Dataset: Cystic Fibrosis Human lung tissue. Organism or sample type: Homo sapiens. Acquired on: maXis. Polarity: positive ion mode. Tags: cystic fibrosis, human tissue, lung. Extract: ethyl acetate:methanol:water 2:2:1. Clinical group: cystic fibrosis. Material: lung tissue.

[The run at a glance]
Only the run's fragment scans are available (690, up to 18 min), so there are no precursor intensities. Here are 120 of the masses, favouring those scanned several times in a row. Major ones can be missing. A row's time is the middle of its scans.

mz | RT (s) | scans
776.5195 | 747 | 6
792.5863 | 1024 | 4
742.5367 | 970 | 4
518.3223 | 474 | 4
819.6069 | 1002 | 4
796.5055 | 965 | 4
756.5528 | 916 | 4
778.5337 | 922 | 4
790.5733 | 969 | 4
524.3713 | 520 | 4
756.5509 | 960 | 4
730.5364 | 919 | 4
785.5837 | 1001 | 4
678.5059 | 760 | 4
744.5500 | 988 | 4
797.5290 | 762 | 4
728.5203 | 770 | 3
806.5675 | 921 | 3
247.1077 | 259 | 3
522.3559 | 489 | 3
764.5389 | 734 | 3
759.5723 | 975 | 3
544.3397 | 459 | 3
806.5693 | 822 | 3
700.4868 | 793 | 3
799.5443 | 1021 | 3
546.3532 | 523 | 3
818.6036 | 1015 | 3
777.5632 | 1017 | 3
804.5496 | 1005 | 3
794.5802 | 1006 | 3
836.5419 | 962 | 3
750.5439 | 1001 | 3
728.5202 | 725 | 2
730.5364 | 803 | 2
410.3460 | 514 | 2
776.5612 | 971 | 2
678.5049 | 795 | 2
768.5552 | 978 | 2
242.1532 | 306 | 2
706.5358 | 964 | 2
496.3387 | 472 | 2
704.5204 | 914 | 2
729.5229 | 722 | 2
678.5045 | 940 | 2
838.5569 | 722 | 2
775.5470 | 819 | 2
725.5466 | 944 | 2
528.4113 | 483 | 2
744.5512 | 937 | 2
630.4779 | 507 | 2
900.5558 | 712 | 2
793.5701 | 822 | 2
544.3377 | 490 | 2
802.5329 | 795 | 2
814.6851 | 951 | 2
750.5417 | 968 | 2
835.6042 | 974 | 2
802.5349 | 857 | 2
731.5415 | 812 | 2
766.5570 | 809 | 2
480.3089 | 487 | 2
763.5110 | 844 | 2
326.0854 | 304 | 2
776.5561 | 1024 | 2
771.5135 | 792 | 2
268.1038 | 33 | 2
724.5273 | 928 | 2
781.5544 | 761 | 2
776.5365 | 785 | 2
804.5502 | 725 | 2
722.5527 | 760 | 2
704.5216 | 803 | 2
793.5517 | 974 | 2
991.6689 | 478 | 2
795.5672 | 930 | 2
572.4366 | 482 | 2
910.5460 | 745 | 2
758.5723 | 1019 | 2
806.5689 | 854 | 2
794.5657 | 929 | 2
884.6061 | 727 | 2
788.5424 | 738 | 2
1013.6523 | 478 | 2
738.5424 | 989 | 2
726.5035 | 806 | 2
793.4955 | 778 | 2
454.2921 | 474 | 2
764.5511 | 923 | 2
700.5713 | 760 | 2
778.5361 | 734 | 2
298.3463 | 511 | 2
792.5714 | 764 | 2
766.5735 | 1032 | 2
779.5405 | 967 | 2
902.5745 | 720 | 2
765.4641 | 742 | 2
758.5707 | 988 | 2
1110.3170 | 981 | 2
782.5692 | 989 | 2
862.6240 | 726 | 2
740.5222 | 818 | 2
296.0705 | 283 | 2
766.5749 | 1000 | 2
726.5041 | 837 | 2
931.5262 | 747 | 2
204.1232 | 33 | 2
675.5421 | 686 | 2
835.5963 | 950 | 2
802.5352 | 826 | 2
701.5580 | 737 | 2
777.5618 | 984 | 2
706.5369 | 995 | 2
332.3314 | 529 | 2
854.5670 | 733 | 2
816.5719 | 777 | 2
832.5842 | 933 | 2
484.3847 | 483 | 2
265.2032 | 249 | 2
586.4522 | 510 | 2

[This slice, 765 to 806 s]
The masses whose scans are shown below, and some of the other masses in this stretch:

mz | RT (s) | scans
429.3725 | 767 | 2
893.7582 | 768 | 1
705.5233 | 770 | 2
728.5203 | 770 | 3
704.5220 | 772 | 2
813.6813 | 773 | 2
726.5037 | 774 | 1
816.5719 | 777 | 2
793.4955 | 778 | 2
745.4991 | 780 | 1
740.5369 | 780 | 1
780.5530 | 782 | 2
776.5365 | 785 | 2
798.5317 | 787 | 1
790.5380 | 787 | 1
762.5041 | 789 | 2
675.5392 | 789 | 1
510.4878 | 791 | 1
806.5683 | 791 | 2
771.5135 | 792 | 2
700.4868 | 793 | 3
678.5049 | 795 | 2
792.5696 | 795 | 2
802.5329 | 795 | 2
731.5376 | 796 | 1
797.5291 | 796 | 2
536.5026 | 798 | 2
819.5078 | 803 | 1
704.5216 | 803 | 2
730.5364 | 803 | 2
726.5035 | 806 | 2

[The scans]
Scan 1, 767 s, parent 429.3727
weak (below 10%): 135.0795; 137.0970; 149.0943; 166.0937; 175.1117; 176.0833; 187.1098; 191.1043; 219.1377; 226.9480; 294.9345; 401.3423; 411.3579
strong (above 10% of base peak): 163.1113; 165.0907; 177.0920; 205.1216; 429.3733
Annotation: Ion formula C29H49O2+; adduct and structure open. Estimated probability 0.98. Class: Prenol lipids.
Chance of each structure for C29H48O2 [M+H]+:
  Cc1c(C)c2c(c(C)c1O)CCC(C)(C=CCC(C)CCCC(C)CCCC(C)C)O2 (26%)
  none of these (74%)
Peak assignments:
  135.0795 = C9H11O+
  137.0970 = C9H13O+
  163.1113 = C11H15O+
  165.0907 = C10H13O2+
  175.1117 = C12H15O+
  177.0920 = C11H13O2+
  205.1216 = C13H17O2+
  219.1377 = C14H19O2+
  401.3423 = C27H45O2+ loss of C2H4
  429.3733 = C29H49O2+ (precursor)

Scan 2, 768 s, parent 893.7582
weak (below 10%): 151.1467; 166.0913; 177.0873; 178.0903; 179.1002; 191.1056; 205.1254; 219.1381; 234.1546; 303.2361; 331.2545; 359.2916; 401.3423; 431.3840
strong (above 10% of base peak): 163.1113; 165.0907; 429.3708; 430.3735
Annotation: Best ion formula, uncertain: C58H101O6+. Another ion of the same compound would help confirm this. Estimated probability 0.59.
Peak assignments:
  163.1113 = C11H15O+
  165.0907 = C10H13O2+
  219.1381 = C14H19O2+
  359.2916 = C24H39O2+
  429.3708 = C29H49O2+

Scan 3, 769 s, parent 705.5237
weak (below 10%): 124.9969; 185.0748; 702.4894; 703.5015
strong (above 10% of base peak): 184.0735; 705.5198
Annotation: Likely the lipid PC 30:1 (C38H74NO8P, [M+H]+). The selected precursor is its M+1 isotope peak. Estimated probability 0.82.

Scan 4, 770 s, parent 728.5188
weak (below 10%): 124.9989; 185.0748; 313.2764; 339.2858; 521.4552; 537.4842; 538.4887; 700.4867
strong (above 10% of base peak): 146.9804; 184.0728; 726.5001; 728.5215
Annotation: Likely formula C40H74NO8P ([M+H]+, ion C40H75NO8P+). Estimated probability 0.89. Class: Glycerophospholipids.
Peak assignments:
  124.9989 = C2H6O4P+
  521.4552 = C33H61O4+
  537.4842 = C34H65O4+
  700.4867 = C38H71NO8P+ loss of C2H4
  728.5215 = C40H75NO8P+ (precursor)

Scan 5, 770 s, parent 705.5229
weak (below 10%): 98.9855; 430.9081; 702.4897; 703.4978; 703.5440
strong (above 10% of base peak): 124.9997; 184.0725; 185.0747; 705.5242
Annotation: Tentatively the lipid PC 30:1 (C38H74NO8P, [M+H]+). The selected precursor is its M+1 isotope peak. Estimated probability 0.63.

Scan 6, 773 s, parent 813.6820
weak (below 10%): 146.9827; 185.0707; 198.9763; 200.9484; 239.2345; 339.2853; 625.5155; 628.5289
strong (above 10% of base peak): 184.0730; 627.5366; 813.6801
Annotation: Likely formula C47H93N2O6P ([M+H]+, ion C47H94N2O6P+). Estimated probability 0.89. Class: Sphingolipids.
Peak assignments:
  185.0707 = C11H9N2O+
  813.6801 = C47H94N2O6P+ (precursor)

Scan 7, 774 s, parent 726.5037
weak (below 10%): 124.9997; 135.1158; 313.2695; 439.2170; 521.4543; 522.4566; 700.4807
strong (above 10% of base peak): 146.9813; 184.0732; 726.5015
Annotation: Best ion formula, uncertain: C38H74NNaO8P+. Estimated probability 0.89. Class: Glycerophospholipids. A better scan would help confirm this.
Peak assignments:
  135.1158 = C10H15+
  726.5015 = C38H74NNaO8P+ (precursor)

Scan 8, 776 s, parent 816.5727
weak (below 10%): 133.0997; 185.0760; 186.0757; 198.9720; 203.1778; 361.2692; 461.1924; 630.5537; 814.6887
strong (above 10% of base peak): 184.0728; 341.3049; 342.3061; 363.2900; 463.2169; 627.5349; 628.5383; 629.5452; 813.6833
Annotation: Best ion formula, uncertain: C44H83NO10P+. A better scan would help confirm this. Estimated probability 0.68.
Peak assignments:
  203.1778 = C15H23+
  341.3049 = C21H41O3+
  363.2900 = C23H39O3+
  461.1924 = C21H34O9P+
  627.5349 = C41H71O4+
  628.5383 = C37H75NO4P+
  630.5537 = C37H77NO4P+

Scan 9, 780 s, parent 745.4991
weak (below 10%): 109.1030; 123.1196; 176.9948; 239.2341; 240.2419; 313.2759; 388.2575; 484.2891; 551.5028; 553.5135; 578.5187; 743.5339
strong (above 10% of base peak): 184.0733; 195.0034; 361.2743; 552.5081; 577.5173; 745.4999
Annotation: Tentative: PG 16:0_16:0 (C38H75O10P, [M+Na]+). Class: phosphatidylglycerol (or its isomer BMP).
Peak assignments:
  195.0034 = C3H9NaO6P+
  745.4999 = C38H75NaO10P+ (precursor)

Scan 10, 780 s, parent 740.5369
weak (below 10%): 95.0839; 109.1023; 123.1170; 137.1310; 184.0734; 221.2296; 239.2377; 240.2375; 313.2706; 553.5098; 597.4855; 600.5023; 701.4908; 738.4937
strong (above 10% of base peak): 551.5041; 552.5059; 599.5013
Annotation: Best ion formula, uncertain: C38H79NO10P+.
Peak assignments:
  123.1170 = C9H15+
  239.2377 = C16H31O+
  551.5041 = C35H67O4+

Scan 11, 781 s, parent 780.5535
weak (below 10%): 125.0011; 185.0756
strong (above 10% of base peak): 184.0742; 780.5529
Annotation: Level 3: PC 36:5 | C44H78NO8P | [M+H]+.

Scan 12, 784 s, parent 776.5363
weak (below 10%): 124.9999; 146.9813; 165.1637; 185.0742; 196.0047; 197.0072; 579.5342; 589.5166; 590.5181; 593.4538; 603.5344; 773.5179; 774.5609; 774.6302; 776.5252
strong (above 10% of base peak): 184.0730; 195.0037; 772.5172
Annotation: Best ion formula, uncertain: C41H79NO10P+.
Peak assignments:
  124.9999 = C2H6O4P+
  195.0037 = C5H8O6P+
  589.5166 = C38H69O4+
  603.5344 = C39H71O4+

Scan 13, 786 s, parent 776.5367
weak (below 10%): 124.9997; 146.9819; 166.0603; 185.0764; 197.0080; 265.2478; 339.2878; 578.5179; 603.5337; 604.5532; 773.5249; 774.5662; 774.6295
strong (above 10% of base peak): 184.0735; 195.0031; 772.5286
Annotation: Best ion formula, uncertain: C41H79NO10P+.
Peak assignments:
  124.9997 = C2H6O4P+
  339.2878 = C21H39O3+

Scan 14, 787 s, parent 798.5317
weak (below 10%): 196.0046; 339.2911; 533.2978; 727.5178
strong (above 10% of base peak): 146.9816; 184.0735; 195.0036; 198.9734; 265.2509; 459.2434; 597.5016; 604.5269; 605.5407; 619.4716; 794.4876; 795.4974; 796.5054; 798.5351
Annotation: Best ion formula, uncertain: C42H79NaO10P+.

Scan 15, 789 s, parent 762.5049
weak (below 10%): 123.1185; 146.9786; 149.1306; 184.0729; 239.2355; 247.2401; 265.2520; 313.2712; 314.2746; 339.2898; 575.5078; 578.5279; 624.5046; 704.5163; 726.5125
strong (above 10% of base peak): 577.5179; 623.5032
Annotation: Best ion formula, uncertain: C41H74NNaO8P+. A better scan would help confirm this. Estimated probability 0.69.
Peak assignments:
  239.2355 = C16H31O+
  313.2712 = C19H37O3+
  339.2898 = C21H39O3+
  726.5125 = C40H73NO8P+ loss of CHNa

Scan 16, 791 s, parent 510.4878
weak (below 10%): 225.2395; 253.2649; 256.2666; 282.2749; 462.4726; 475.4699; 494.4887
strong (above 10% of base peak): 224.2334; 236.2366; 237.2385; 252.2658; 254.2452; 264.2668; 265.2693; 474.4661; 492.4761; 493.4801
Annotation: Mass differences fit H2O to 492.4761, 2 H2O to 474.4661. Tentative formulas, best first: C32H64NO3+ 0.97. If right, neutral C32H63NO3, [M+H]+. If C32H64NO3+: assigned product ions: 492.4761 C32H62NO2+, 474.4661 C32H60NO+, 264.2668 C18H34N+, 236.2366 C16H30N+. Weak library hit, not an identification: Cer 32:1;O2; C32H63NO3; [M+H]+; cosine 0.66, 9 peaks.

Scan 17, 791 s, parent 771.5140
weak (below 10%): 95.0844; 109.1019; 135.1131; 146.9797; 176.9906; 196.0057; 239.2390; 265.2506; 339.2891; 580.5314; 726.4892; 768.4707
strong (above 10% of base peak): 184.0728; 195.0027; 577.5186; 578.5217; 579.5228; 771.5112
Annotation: Best ion formula, uncertain: C40H77NaO10P+.
Peak assignments:
  109.1019 = C8H13+
  195.0027 = C3H9NaO6P+
  771.5112 = C40H77NaO10P+ (precursor)

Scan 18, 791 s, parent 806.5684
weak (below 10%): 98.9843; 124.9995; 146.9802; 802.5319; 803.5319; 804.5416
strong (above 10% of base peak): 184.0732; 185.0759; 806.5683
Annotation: Likely formula C46H80NO8P ([M+H]+, ion C46H81NO8P+). Estimated probability 0.91. Class: Glycerophospholipids.

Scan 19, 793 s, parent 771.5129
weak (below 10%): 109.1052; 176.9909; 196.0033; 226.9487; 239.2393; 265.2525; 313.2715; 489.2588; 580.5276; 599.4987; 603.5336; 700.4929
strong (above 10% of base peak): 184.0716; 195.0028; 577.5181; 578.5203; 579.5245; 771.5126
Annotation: Best ion formula, uncertain: C40H77NaO10P+.
Peak assignments:
  195.0028 = C3H9NaO6P+
  771.5126 = C40H77NaO10P+ (precursor)

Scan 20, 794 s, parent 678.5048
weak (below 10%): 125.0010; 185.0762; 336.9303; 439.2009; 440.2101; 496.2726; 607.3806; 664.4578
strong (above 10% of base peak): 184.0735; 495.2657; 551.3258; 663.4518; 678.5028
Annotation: Lipid: PC 28:0 (C36H72NO8P, [M+H]+).
Peak assignments:
  125.0010 = C2H6O4P+
  678.5028 = C36H73NO8P+ (precursor)

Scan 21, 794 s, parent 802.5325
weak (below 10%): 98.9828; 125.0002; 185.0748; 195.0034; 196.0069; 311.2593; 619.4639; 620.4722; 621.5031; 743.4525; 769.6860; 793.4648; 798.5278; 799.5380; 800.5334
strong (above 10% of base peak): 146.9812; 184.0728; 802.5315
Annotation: Best ion formula, uncertain: C46H77NO8P+. A better scan would help confirm this. Estimated probability 0.75.
Peak assignments:
  125.0002 = C2H6O4P+
  802.5315 = C46H77NO8P+ (precursor)

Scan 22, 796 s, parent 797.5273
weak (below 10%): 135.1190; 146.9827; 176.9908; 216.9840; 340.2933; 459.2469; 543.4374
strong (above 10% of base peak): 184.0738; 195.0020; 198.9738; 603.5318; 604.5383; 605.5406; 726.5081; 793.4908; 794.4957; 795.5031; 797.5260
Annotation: Likely formula C42H79O10P ([M+Na]+, ion C42H79NaO10P+). Estimated probability 0.91.
Peak assignments:
  195.0020 = C3H9NaO6P+
  797.5260 = C42H79NaO10P+ (precursor)

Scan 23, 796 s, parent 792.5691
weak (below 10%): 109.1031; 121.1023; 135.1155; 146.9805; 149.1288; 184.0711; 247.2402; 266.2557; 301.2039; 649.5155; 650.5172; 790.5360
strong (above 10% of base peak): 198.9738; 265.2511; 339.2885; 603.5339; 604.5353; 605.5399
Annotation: Elutes with scan 22, and together they fit one molecule, C42H79O10P, as [M+Na]+ there and [M+NH4]+ here. So this ion is probably C42H83NO10P+.
Peak assignments:
  121.1023 = C9H13+
  265.2511 = C18H33O+
  339.2885 = C21H39O3+
  603.5339 = C39H71O4+
  649.5155 = C36H74O7P+

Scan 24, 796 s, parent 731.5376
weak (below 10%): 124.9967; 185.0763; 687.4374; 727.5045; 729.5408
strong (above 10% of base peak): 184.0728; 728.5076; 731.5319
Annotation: Best ion formula, uncertain: C39H76N2O8P+.

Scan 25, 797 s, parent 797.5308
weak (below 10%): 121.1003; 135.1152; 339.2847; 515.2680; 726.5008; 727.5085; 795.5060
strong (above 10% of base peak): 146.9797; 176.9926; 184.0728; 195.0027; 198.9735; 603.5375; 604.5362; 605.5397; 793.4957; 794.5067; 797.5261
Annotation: Likely formula C42H79O10P ([M+Na]+, ion C42H79NaO10P+). Estimated probability 0.89. Class: Glycerophospholipids.
Peak assignments:
  121.1003 = C9H13+
  176.9926 = C3H7NaO5P+
  195.0027 = C3H9NaO6P+
  339.2847 = C19H40NaO3+
  603.5375 = C39H71O4+
  797.5261 = C42H79NaO10P+ (precursor)

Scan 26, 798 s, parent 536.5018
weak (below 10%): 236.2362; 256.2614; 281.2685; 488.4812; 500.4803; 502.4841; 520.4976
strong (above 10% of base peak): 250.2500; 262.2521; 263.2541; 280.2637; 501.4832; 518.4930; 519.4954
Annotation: Likely formula C34H65NO3 ([M+H]+, ion C34H66NO3+). Estimated probability 1.00. Class: Sphingolipids.
Peak assignments:
  236.2362 = C16H30N+
  262.2521 = C18H32N+
  280.2637 = C18H34NO+
  488.4812 = C33H62NO+ loss of CH4O2
  500.4803 = C34H62NO+ loss of 2 H2O
  518.4930 = C34H64NO2+ loss of H2O

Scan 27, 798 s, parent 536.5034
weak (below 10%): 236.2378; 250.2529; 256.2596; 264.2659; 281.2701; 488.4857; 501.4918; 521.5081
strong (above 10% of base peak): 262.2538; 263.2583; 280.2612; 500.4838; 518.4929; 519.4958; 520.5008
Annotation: Likely formula C34H65NO3 ([M+H]+, ion C34H66NO3+). Estimated probability 1.00. Class: Sphingolipids.
Peak assignments:
  236.2378 = C16H30N+
  250.2529 = C17H32N+
  262.2538 = C18H32N+
  280.2612 = C18H34NO+
  500.4838 = C34H62NO+ loss of 2 H2O
  518.4929 = C34H64NO2+ loss of H2O

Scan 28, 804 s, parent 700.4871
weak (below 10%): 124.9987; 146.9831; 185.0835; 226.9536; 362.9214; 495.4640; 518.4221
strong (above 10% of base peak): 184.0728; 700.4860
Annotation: Appears at about the same time as scan 20, and together they fit one molecule, C36H72NO8P, as [M+H]+ there and [M+Na]+ here. Going by this scan only: Likely formula C38H70NO8P ([M+H]+, ion C38H71NO8P+). Estimated probability 0.98. Class: Glycerophospholipids.
Peak assignments:
  124.9987 = C2H6O4P+
  700.4860 = C38H71NO8P+ (precursor)

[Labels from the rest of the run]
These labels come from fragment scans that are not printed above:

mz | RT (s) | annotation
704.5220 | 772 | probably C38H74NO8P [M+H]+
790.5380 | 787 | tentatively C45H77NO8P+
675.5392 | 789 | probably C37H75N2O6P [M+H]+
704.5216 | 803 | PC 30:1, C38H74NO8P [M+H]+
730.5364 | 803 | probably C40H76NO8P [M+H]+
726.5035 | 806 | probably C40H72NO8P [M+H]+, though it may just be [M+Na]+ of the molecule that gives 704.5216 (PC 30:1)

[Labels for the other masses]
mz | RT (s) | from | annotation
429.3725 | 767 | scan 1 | C29H49O2+
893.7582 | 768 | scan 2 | tentatively C58H101O6+
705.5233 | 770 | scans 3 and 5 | perhaps an isotope peak of C38H75NO8P+
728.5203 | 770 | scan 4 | probably C40H74NO8P [M+H]+
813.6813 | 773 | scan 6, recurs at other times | probably C47H93N2O6P [M+H]+ (perhaps background, or a peak's tail)
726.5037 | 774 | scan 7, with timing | probably [M+Na]+ of the molecule that gives 704.5220 (C38H74NO8P)
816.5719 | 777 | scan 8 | tentatively C44H83NO10P+
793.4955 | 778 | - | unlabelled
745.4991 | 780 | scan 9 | tentatively PG 16:0_16:0 or an isomer, C38H75O10P [M+Na]+
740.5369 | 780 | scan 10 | tentatively C38H79NO10P+
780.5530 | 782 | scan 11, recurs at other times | PC 36:5, C44H78NO8P [M+H]+ (perhaps background, or a peak's tail)
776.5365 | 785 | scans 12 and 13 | tentatively C41H79NO10P+
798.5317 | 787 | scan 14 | perhaps an isotope peak of C42H79NaO10P+
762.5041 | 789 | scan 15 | tentatively C41H74NNaO8P+
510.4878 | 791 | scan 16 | unlabelled
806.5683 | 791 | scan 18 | probably C46H80NO8P [M+H]+
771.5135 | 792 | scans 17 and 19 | tentatively C40H77NaO10P+
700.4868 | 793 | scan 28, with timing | probably C38H70NO8P [M+H]+, though it may just be [M+Na]+ of the molecule that gives 678.5049 (PC 28:0)
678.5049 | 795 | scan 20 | PC 28:0, C36H72NO8P [M+H]+
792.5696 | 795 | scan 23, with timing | probably [M+NH4]+ of the molecule that gives 797.5291 (C42H79O10P)
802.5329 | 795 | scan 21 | tentatively C46H77NO8P+
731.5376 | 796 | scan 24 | tentatively C39H76N2O8P+
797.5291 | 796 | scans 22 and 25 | probably C42H79O10P [M+Na]+
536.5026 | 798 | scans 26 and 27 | probably C34H65NO3 [M+H]+
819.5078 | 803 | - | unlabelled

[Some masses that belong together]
- At 772 s, 2 masses probably come from one molecule, C38H74NO8P: 704.5220 [M+H]+ and 726.5037 [M+Na]+.
- At 796 s, 2 masses probably come from one molecule, C42H79O10P: 797.5291 [M+Na]+ and 792.5696 [M+NH4]+.